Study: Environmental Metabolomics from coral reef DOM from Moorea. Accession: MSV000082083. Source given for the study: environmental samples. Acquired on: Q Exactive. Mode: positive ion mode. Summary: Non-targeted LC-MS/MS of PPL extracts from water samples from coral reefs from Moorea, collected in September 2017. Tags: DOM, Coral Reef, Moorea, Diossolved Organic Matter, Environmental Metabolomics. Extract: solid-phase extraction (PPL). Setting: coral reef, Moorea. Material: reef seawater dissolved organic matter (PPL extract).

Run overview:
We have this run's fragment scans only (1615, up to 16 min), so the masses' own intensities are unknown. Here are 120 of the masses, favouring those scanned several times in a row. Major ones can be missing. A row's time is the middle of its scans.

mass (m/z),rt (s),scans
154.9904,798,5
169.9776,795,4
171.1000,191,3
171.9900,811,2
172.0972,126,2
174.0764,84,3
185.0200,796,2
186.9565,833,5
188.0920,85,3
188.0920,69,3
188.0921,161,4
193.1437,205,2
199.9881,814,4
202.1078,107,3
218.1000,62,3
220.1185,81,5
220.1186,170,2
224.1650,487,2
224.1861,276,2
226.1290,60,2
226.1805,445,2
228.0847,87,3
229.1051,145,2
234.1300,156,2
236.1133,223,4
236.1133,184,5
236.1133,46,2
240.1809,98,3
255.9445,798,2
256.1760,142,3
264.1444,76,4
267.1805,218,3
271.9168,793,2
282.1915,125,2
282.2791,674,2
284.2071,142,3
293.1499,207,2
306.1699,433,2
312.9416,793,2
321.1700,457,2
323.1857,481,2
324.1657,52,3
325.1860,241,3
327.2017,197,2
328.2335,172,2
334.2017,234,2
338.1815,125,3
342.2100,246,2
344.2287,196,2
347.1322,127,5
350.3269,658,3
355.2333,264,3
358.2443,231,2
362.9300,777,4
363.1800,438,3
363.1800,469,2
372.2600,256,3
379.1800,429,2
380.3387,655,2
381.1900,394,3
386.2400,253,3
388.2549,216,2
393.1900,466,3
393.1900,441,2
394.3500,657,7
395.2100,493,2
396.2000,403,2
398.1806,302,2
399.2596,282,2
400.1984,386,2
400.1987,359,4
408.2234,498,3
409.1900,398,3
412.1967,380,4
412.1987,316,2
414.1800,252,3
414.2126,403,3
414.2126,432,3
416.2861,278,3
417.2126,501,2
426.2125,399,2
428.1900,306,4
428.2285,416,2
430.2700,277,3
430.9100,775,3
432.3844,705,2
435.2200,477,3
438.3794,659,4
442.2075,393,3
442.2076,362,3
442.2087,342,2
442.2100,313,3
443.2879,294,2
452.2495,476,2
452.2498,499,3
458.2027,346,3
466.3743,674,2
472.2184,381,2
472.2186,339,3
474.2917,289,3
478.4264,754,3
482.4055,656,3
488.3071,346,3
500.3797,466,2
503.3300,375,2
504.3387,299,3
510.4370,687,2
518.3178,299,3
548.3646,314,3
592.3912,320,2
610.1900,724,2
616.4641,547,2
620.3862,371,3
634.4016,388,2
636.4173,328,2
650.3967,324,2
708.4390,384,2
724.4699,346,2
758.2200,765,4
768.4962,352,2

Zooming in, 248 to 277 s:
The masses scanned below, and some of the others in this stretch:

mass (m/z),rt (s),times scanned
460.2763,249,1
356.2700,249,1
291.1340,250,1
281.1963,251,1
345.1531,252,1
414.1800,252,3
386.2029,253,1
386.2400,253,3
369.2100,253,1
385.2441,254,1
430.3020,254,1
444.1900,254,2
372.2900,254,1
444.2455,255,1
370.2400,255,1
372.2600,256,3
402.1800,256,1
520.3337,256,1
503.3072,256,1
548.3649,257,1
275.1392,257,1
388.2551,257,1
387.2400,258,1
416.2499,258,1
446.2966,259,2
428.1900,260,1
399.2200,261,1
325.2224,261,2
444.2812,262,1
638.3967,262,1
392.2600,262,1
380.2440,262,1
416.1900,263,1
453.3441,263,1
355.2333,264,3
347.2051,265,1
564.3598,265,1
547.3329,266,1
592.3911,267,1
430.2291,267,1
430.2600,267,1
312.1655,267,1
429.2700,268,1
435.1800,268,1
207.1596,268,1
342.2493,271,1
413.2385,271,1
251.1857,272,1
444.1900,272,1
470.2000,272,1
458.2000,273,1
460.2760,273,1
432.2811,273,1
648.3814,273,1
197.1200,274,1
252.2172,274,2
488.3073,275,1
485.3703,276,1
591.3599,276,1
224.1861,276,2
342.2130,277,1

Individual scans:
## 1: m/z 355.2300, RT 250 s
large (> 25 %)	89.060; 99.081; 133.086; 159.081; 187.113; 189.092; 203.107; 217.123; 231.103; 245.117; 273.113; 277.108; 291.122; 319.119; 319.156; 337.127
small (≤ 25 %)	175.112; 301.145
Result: Fragments with one fitting formula: 133.086 C6H13O3+, 99.081 C6H11O+, 89.060 C4H9O2+. Often a marker: 133.086 (polyethylene glycol unit), 89.060 (polyethylene glycol unit); isomers are possible. No formula scored well. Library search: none.

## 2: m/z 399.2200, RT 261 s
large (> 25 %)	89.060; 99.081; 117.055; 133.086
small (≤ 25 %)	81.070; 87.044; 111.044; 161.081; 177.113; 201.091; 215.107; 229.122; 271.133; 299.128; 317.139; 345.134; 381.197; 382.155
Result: Fragments with one fitting formula: 161.081 C7H13O4+, 133.086 C6H13O3+, 117.055 C5H9O3+, 111.044 C6H7O2+, 99.081 C6H11O+, 89.060 C4H9O2+, 87.044 C4H7O2+, 81.070 C6H9+. Often a marker: 133.086 (polyethylene glycol unit), 89.060 (polyethylene glycol unit); isomers are possible. Candidate ion formulas, none certain: C21H35O5S+ 0.31. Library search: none.

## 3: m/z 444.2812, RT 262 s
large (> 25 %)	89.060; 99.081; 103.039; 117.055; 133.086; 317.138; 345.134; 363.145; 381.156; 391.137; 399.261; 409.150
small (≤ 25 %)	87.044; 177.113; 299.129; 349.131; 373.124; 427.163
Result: Best ion formula, uncertain: C19H42NO10+. Some main peaks are unassigned, so the spectrum may be mixed.

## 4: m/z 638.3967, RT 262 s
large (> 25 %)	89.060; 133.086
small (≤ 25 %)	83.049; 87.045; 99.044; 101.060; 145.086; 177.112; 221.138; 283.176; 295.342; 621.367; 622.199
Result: Likely formula C27H56O15 ([M+NH4]+, ion C27H60NO15+). Confidence 0.95. Class: Glycerolipids.
Fragment ions:
87.045 C4H7O2+
89.060 C4H9O2+
101.060 C5H9O2+
133.086 C6H13O3+
145.086 C7H13O3+
177.112 C8H17O4+
Candidates for C27H56O15 [M+NH4]+, with the chance of each:
OCCOCCOCCOCCOCCOCCOCCOCCOCCOCCOCCOCOCCOCCO: 0.11
OCCOCCOCCOCCOCCOCCOCC(O)COCCOCCOCCOCCOCCOCCO (in silico): 0.10
something else: 0.79

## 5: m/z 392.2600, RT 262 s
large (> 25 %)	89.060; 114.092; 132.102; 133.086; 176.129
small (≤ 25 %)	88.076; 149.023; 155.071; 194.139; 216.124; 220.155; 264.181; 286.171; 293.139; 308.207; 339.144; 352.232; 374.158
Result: Fragments with one fitting formula: 133.086 C6H13O3+, 132.102 C6H14NO2+, 114.092 C6H12NO+, 89.060 C4H9O2+, 88.076 C4H10NO+. Often a marker: 133.086 (polyethylene glycol unit), 89.060 (polyethylene glycol unit); isomers are possible. No formula scored well. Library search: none.

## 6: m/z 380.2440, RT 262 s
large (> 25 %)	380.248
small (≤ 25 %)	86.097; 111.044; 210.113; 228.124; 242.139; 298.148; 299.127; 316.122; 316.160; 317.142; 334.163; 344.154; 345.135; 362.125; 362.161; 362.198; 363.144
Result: Fragments with one fitting formula: 111.044 C6H7O2+, 86.097 C5H12N+. No formula scored well. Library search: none.

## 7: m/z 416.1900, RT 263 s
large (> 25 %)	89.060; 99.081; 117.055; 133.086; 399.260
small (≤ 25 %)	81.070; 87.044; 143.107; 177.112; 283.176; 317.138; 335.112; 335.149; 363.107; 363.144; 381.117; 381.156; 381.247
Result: Likely formula C19H26O9 ([M+NH4]+, ion C19H30NO9+). Confidence 0.91.
Fragment ions:
81.070 C6H9+
87.044 C4H7O2+
89.060 C4H9O2+
99.081 C6H11O+
117.055 C5H9O3+
133.086 C6H13O3+
143.107 C8H15O2+
177.112 C8H17O4+
317.138 C18H21O5+
335.112 C17H19O7+
335.149 C18H23O6+
363.144 C19H23O7+ loss of 2 H2O + NH3
381.156 C19H25O8+ loss of H2O + NH3

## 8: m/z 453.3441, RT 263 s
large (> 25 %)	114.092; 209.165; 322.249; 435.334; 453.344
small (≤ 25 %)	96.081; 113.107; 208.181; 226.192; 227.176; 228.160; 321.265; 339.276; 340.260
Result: Ion formula C24H45N4O4+; adduct and structure open. Confidence 0.99. Class: Lactams.
Fragment ions:
96.081 C6H10N+
113.107 C6H13N2+
114.092 C6H12NO+
209.165 C12H21N2O+
226.192 C12H24N3O+
227.176 C12H23N2O2+
228.160 C12H22NO3+
322.249 C18H32N3O2+
339.276 C18H35N4O2+
340.260 C18H34N3O3+
435.334 C24H43N4O3+ loss of H2O
453.344 C24H45N4O4+ precursor

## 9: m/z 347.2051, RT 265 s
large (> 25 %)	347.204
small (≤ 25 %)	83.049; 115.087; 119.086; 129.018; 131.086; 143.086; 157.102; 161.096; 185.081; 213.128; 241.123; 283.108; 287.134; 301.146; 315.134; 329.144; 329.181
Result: Ion formula C15H32NaO7+; adduct and structure open. Another ion of the same compound would help confirm this.

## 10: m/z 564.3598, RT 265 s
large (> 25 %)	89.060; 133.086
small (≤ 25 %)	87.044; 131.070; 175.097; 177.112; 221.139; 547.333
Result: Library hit: dodecaethylene glycol; C24H50O13; [M+NH4]+; OCCOCCOCCOCCOCCOCCOCCOCCOCCOCCOCCOCCO.
Fragment ions:
87.044 C4H7O2+
89.060 C4H9O2+ (*CCOCCO)
131.070 C6H11O3+
133.086 C6H13O3+ (*CCOCCOCCO)
175.097 C8H15O4+
177.112 C8H17O4+ (*CCOCCOCCOCCO)
221.139 C10H21O5+ (*CCOCCOCCOCCOCCO)
547.333 C24H51O13+ loss of NH3

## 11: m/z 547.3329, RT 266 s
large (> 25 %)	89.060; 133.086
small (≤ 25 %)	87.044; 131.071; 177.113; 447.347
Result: Elutes with scan 10, and the two masses fit one molecule, C24H50O13, as [M+NH4]+ there and [M+H]+ here. [M+H]+ of C24H50O13, probably dodecaethylene glycol, OCCOCCOCCOCCOCCOCCOCCOCCOCCOCCOCCOCCO. Confidence 0.84.
Fragment ions:
87.044 C4H7O2+
89.060 C4H9O2+ (*CCOCCO)
133.086 C6H13O3+ (*CCOCCOCCO)
177.113 C8H17O4+ (*CCOCCOCCOCCO)
Candidates for C24H50O13 [M+H]+, with the chance of each:
dodecaethylene glycol, OCCOCCOCCOCCOCCOCCOCCOCCOCCOCCOCCOCCO: 0.84
something else: 0.16

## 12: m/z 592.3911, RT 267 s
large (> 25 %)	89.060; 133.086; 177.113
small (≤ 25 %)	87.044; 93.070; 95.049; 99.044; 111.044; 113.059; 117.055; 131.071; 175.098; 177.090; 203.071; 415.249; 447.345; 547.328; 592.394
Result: Likely formula C26H54O13 ([M+NH4]+, ion C26H58NO13+). Confidence 0.74.
Fragment ions:
87.044 C4H7O2+
89.060 C4H9O2+
113.059 C6H9O2+
117.055 C5H9O3+
133.086 C6H13O3+
177.113 C8H17O4+
592.394 C26H58NO13+ precursor

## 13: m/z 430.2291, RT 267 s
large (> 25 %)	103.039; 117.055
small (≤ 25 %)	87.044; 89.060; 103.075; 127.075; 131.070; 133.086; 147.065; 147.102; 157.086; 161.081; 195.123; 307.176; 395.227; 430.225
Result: [M+NH4]+ of C17H32O11, probably COC(=O)COCCOCCOCCOCCOCCOCCOCC(=O)O. Confidence 0.73. Class: Carboxylic acids and derivatives.
Fragment ions:
87.044 C4H7O2+
89.060 C4H9O2+
103.039 C4H7O3+
103.075 C5H11O2+
117.055 C5H9O3+ (*CCOCC(=O)OC)
127.075 C7H11O2+
133.086 C6H13O3+
147.065 C6H11O4+
161.081 C7H13O4+ (*CCOCCOCC(=O)OC)
430.225 C17H36NO11+ precursor
Candidates for C17H32O11 [M+NH4]+, with the chance of each:
COC(=O)COCCOCCOCCOCCOCCOCCOCC(=O)O: 0.73
something else: 0.27

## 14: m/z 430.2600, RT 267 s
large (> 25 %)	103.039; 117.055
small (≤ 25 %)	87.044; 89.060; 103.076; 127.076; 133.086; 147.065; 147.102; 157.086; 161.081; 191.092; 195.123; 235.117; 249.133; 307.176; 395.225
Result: Candidate ion formulas, none certain: C25H36NO5+ 0.64. If C25H36NO5+: assigned product ions: 161.081 C7H13O4+, 147.065 C6H11O4+, 127.076 C7H11O2+, 117.055 C5H9O3+, 103.076 C5H11O2+, 103.039 C4H7O3+, 87.044 C4H7O2+. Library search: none.

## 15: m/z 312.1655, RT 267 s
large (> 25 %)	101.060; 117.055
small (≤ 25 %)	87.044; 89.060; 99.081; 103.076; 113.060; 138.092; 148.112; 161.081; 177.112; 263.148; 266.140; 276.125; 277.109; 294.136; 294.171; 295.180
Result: Likely formula C12H22O8 ([M+NH4]+, ion C12H26NO8+). Confidence 0.95.
Fragment ions:
89.060 C4H9O2+
101.060 C5H9O2+
117.055 C5H9O3+
161.081 C7H13O4+

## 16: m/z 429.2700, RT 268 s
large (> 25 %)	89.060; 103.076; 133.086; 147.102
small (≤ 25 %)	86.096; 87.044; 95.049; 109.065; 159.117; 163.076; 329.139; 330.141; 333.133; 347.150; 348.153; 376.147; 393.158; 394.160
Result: Fragments with one fitting formula: 159.117 C12H15+, 147.102 C7H15O3+, 133.086 C6H13O3+, 109.065 C7H9O+, 103.076 C5H11O2+, 95.049 C6H7O+, 89.060 C4H9O2+, 87.044 C4H7O2+, 86.096 C5H12N+. Often a marker: 133.086 (polyethylene glycol unit), 89.060 (polyethylene glycol unit); isomers are possible. No formula scored well. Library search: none.

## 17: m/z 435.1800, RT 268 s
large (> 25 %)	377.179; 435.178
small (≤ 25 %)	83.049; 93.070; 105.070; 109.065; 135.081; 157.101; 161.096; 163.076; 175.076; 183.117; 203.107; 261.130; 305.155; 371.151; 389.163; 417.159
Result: Fragments with one fitting formula: 157.101 C12H13+, 135.081 C9H11O+, 109.065 C7H9O+, 105.070 C8H9+, 93.070 C7H9+, 83.049 C5H7O+. No formula scored well. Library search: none.

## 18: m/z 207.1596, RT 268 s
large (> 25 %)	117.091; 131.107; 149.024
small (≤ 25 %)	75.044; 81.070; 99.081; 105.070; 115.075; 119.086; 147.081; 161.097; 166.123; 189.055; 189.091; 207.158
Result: Likely formula C10H22O4 ([M+H]+, ion C10H23O4+). Confidence 0.95. Class: Organooxygen compounds.
Fragment ions:
81.070 C6H9+
99.081 C6H11O+
117.091 C6H13O2+ loss of C4H10O2
131.107 C7H15O2+ loss of C3H8O2
207.158 C10H23O4+ precursor

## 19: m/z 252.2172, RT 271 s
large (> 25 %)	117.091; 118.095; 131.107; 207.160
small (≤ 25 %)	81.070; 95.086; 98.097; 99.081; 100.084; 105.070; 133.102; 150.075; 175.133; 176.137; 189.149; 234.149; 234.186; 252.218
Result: Likely formula C12H26O4 ([M+NH4]+, ion C12H30NO4+). Confidence 0.91. Class: Organooxygen compounds.
Fragment ions:
81.070 C6H9+
95.086 C7H11+
99.081 C6H11O+
105.070 C8H9+
117.091 C6H13O2+
131.107 C7H15O2+
133.102 C10H13+
175.133 C9H19O3+
189.149 C10H21O3+
207.160 C10H23O4+ loss of C2H7N
252.218 C12H30NO4+ precursor

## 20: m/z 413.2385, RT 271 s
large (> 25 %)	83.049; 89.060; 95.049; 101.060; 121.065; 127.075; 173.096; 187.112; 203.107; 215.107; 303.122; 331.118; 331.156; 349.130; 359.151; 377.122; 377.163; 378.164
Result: Best ion formula, uncertain: C18H37O10+. Another ion of the same compound would help confirm this. Confidence 0.81.
Fragment ions:
83.049 C5H7O+
89.060 C4H9O2+
95.049 C6H7O+
101.060 C5H9O2+
121.065 C8H9O+
127.075 C7H11O2+
173.096 C12H13O+
187.112 C13H15O+
203.107 C13H15O2+
215.107 C14H15O2+

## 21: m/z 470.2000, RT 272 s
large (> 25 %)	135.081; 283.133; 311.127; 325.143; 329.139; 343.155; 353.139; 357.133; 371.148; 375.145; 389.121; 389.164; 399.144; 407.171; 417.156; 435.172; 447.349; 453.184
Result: Fragments with one fitting formula: 135.081 C9H11O+. No formula scored well. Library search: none.

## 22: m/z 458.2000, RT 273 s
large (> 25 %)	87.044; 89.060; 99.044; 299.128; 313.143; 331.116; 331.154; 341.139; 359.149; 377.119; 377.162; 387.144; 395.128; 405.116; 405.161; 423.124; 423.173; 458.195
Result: Fragments with one fitting formula: 99.044 C5H7O2+, 89.060 C4H9O2+, 87.044 C4H7O2+. Often a marker: 89.060 (polyethylene glycol unit); isomers are possible. No formula scored well. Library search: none.

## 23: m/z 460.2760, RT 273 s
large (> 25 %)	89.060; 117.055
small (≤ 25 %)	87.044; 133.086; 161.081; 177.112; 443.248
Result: [M+NH4]+ of C19H38O11, probably COC(=O)COCCOCCOCCOCCOCCOCCOCCOCCO. Confidence 0.74. Class: Carboxylic acids and derivatives.
Fragment ions:
89.060 C4H9O2+ (*CCOCCO)
117.055 C5H9O3+
133.086 C6H13O3+ (*CCOCCOCCO)
161.081 C7H13O4+
177.112 C8H17O4+ (*CCOCCOCCOCCO)
Candidates for C19H38O11 [M+NH4]+, with the chance of each:
COC(=O)COCCOCCOCCOCCOCCOCCOCCOCCO: 0.74
O=C(O)CCOCCOCCOCCOCCOCCOCCOCCOCCO: 0.05
something else: 0.21

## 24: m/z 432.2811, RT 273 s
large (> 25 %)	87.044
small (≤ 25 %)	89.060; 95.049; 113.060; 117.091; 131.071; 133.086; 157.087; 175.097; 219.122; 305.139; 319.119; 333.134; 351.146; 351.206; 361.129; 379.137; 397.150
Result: [M+NH4]+ of C18H38O10, probably Nonaethylene glycol, OCCOCCOCCOCCOCCOCCOCCOCCOCCO. Confidence 0.76. Class: Organooxygen compounds.
Fragment ions:
87.044 C4H7O2+
89.060 C4H9O2+ (*CCOCCO)
95.049 C6H7O+
113.060 C6H9O2+
131.071 C6H11O3+
133.086 C6H13O3+ (*CCOCCOCCO)
157.087 C8H13O3+
175.097 C8H15O4+
Candidates for C18H38O10 [M+NH4]+, with the chance of each:
Nonaethylene glycol, OCCOCCOCCOCCOCCOCCOCCOCCOCCO: 0.76
something else: 0.24

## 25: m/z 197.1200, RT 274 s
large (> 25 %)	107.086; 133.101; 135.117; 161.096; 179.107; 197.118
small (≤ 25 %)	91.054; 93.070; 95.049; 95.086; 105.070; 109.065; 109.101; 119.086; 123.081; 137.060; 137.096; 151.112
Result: Likely formula C11H16O3 ([M+H]+, ion C11H17O3+). Confidence 0.85.
Fragment ions:
91.054 C7H7+
93.070 C7H9+
95.049 C6H7O+
95.086 C7H11+
105.070 C8H9+ loss of C3H8O3
107.086 C8H11+ loss of C3H6O3
109.065 C7H9O+ loss of C4H8O2
109.101 C8H13+ loss of C3H4O3
119.086 C9H11+ loss of C2H6O3
123.081 C8H11O+ loss of C3H6O2
133.101 C10H13+ loss of CH2O2 + H2O
135.117 C10H15+ loss of CH2O3
137.060 C8H9O2+ loss of C3H8O
137.096 C9H13O+ loss of C2H4O2
151.112 C10H15O+ loss of CH2O2
161.096 C11H13O+ loss of 2 H2O
179.107 C11H15O2+ loss of H2O
197.118 C11H17O3+ precursor
Candidates for C11H16O3 [M+H]+, with the chance of each:
Loliolide, CC1(C)CC(O)CC2(C)OC(=O)C=C12: 0.29
something else: 0.71

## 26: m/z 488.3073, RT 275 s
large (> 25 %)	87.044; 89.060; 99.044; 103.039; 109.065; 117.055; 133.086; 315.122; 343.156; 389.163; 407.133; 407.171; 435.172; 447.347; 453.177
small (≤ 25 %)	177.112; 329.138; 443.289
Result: Likely formula C21H42O11 ([M+NH4]+, ion C21H46NO11+). This scan alone may not settle the call. Confidence 0.90.
Fragment ions:
87.044 C4H7O2+
89.060 C4H9O2+
99.044 C5H7O2+
103.039 C4H7O3+
109.065 C7H9O+
117.055 C5H9O3+
133.086 C6H13O3+
177.112 C8H17O4+
Candidates for C21H42O11 [M+NH4]+, with the chance of each:
OCCOCCOCCOCCOCCOCCOCCOCCOCCOCC1CO1: 0.11
CCOC(=O)CCOCCOCCOCCOCCOCCOCCOCCOCCO: 0.08
something else: 0.81

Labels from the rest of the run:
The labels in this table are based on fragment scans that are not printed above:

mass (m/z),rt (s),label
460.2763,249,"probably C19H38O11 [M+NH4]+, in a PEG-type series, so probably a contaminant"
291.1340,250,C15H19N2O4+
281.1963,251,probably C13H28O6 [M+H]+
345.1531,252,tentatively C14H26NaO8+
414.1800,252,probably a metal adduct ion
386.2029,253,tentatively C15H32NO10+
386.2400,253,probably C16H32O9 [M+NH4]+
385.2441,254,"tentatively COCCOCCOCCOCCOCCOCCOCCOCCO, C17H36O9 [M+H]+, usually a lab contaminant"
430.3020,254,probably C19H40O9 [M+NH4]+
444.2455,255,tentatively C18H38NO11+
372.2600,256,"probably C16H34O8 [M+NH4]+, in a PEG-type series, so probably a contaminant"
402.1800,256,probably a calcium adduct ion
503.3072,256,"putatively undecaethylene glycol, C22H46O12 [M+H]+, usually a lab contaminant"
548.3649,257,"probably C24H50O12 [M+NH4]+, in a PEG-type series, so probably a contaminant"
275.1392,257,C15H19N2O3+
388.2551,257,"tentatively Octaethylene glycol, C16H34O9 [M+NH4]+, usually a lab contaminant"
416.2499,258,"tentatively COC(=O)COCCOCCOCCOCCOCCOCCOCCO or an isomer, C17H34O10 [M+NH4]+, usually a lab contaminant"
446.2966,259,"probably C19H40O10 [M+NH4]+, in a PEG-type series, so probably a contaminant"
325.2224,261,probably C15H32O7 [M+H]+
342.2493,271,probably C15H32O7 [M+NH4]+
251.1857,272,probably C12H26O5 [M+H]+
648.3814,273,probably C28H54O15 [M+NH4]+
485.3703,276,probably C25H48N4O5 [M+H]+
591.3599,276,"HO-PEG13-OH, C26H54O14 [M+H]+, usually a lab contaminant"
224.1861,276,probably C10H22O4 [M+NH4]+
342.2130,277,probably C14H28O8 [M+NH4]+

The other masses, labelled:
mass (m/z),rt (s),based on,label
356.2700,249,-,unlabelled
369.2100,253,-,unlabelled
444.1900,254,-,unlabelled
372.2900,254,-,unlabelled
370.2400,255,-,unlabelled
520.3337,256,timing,"probably [M+NH4]+ of the molecule that gives 503.3072 (putatively undecaethylene glycol), usually a lab contaminant"
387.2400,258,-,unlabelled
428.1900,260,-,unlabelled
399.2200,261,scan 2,unlabelled
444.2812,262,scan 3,tentatively C19H42NO10+ (the spectrum may be mixed)
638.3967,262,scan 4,"probably C27H56O15 [M+NH4]+, in a PEG-type series, so probably a contaminant"
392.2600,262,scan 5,unlabelled
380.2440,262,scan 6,unlabelled
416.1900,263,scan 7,probably C19H26O9 [M+NH4]+
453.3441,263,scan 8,C24H45N4O4+
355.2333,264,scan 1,unlabelled
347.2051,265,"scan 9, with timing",probably [M+Na]+ of the molecule that gives 325.2224 (C15H32O7)
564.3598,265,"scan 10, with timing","probably [M+NH4]+ of the molecule that gives 547.3329 (likely dodecaethylene glycol), usually a lab contaminant"
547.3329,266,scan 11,"likely dodecaethylene glycol, C24H50O13 [M+H]+, usually a lab contaminant"
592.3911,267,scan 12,"probably C26H54O13 [M+NH4]+, in a PEG-type series, so probably a contaminant"
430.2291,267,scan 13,"likely COC(=O)COCCOCCOCCOCCOCCOCCOCC(=O)O, C17H32O11 [M+NH4]+, usually a lab contaminant"
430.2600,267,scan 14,unlabelled
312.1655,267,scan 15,probably C12H22O8 [M+NH4]+
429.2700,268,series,"probably a PEG-type polymer or detergent, in a series with steps of C2H4O"
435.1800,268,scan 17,unlabelled
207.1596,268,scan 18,probably C10H22O4 [M+H]+
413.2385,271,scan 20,tentatively C18H37O10+
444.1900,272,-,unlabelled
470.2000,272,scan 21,unlabelled
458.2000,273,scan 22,unlabelled
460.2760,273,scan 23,"likely COC(=O)COCCOCCOCCOCCOCCOCCOCCOCCO, C19H38O11 [M+NH4]+, usually a lab contaminant"
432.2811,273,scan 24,"likely Nonaethylene glycol, C18H38O10 [M+NH4]+, usually a lab contaminant"
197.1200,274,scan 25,probably C11H16O3 [M+H]+
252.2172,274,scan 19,probably C12H26O4 [M+NH4]+
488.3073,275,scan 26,probably C21H42O11 [M+NH4]+

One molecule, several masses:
- At 256 s, 2 masses probably come from one molecule, putatively undecaethylene glycol (C22H46O12), usually a lab contaminant: 503.3072 [M+H]+ and 520.3337 [M+NH4]+.
- At 261 s, 2 masses probably come from one molecule, C15H32O7: 325.2224 [M+H]+ and 347.2051 [M+Na]+.
- At 266 s, 2 masses probably come from one molecule, likely dodecaethylene glycol (C24H50O13), usually a lab contaminant: 547.3329 [M+H]+ and 564.3598 [M+NH4]+.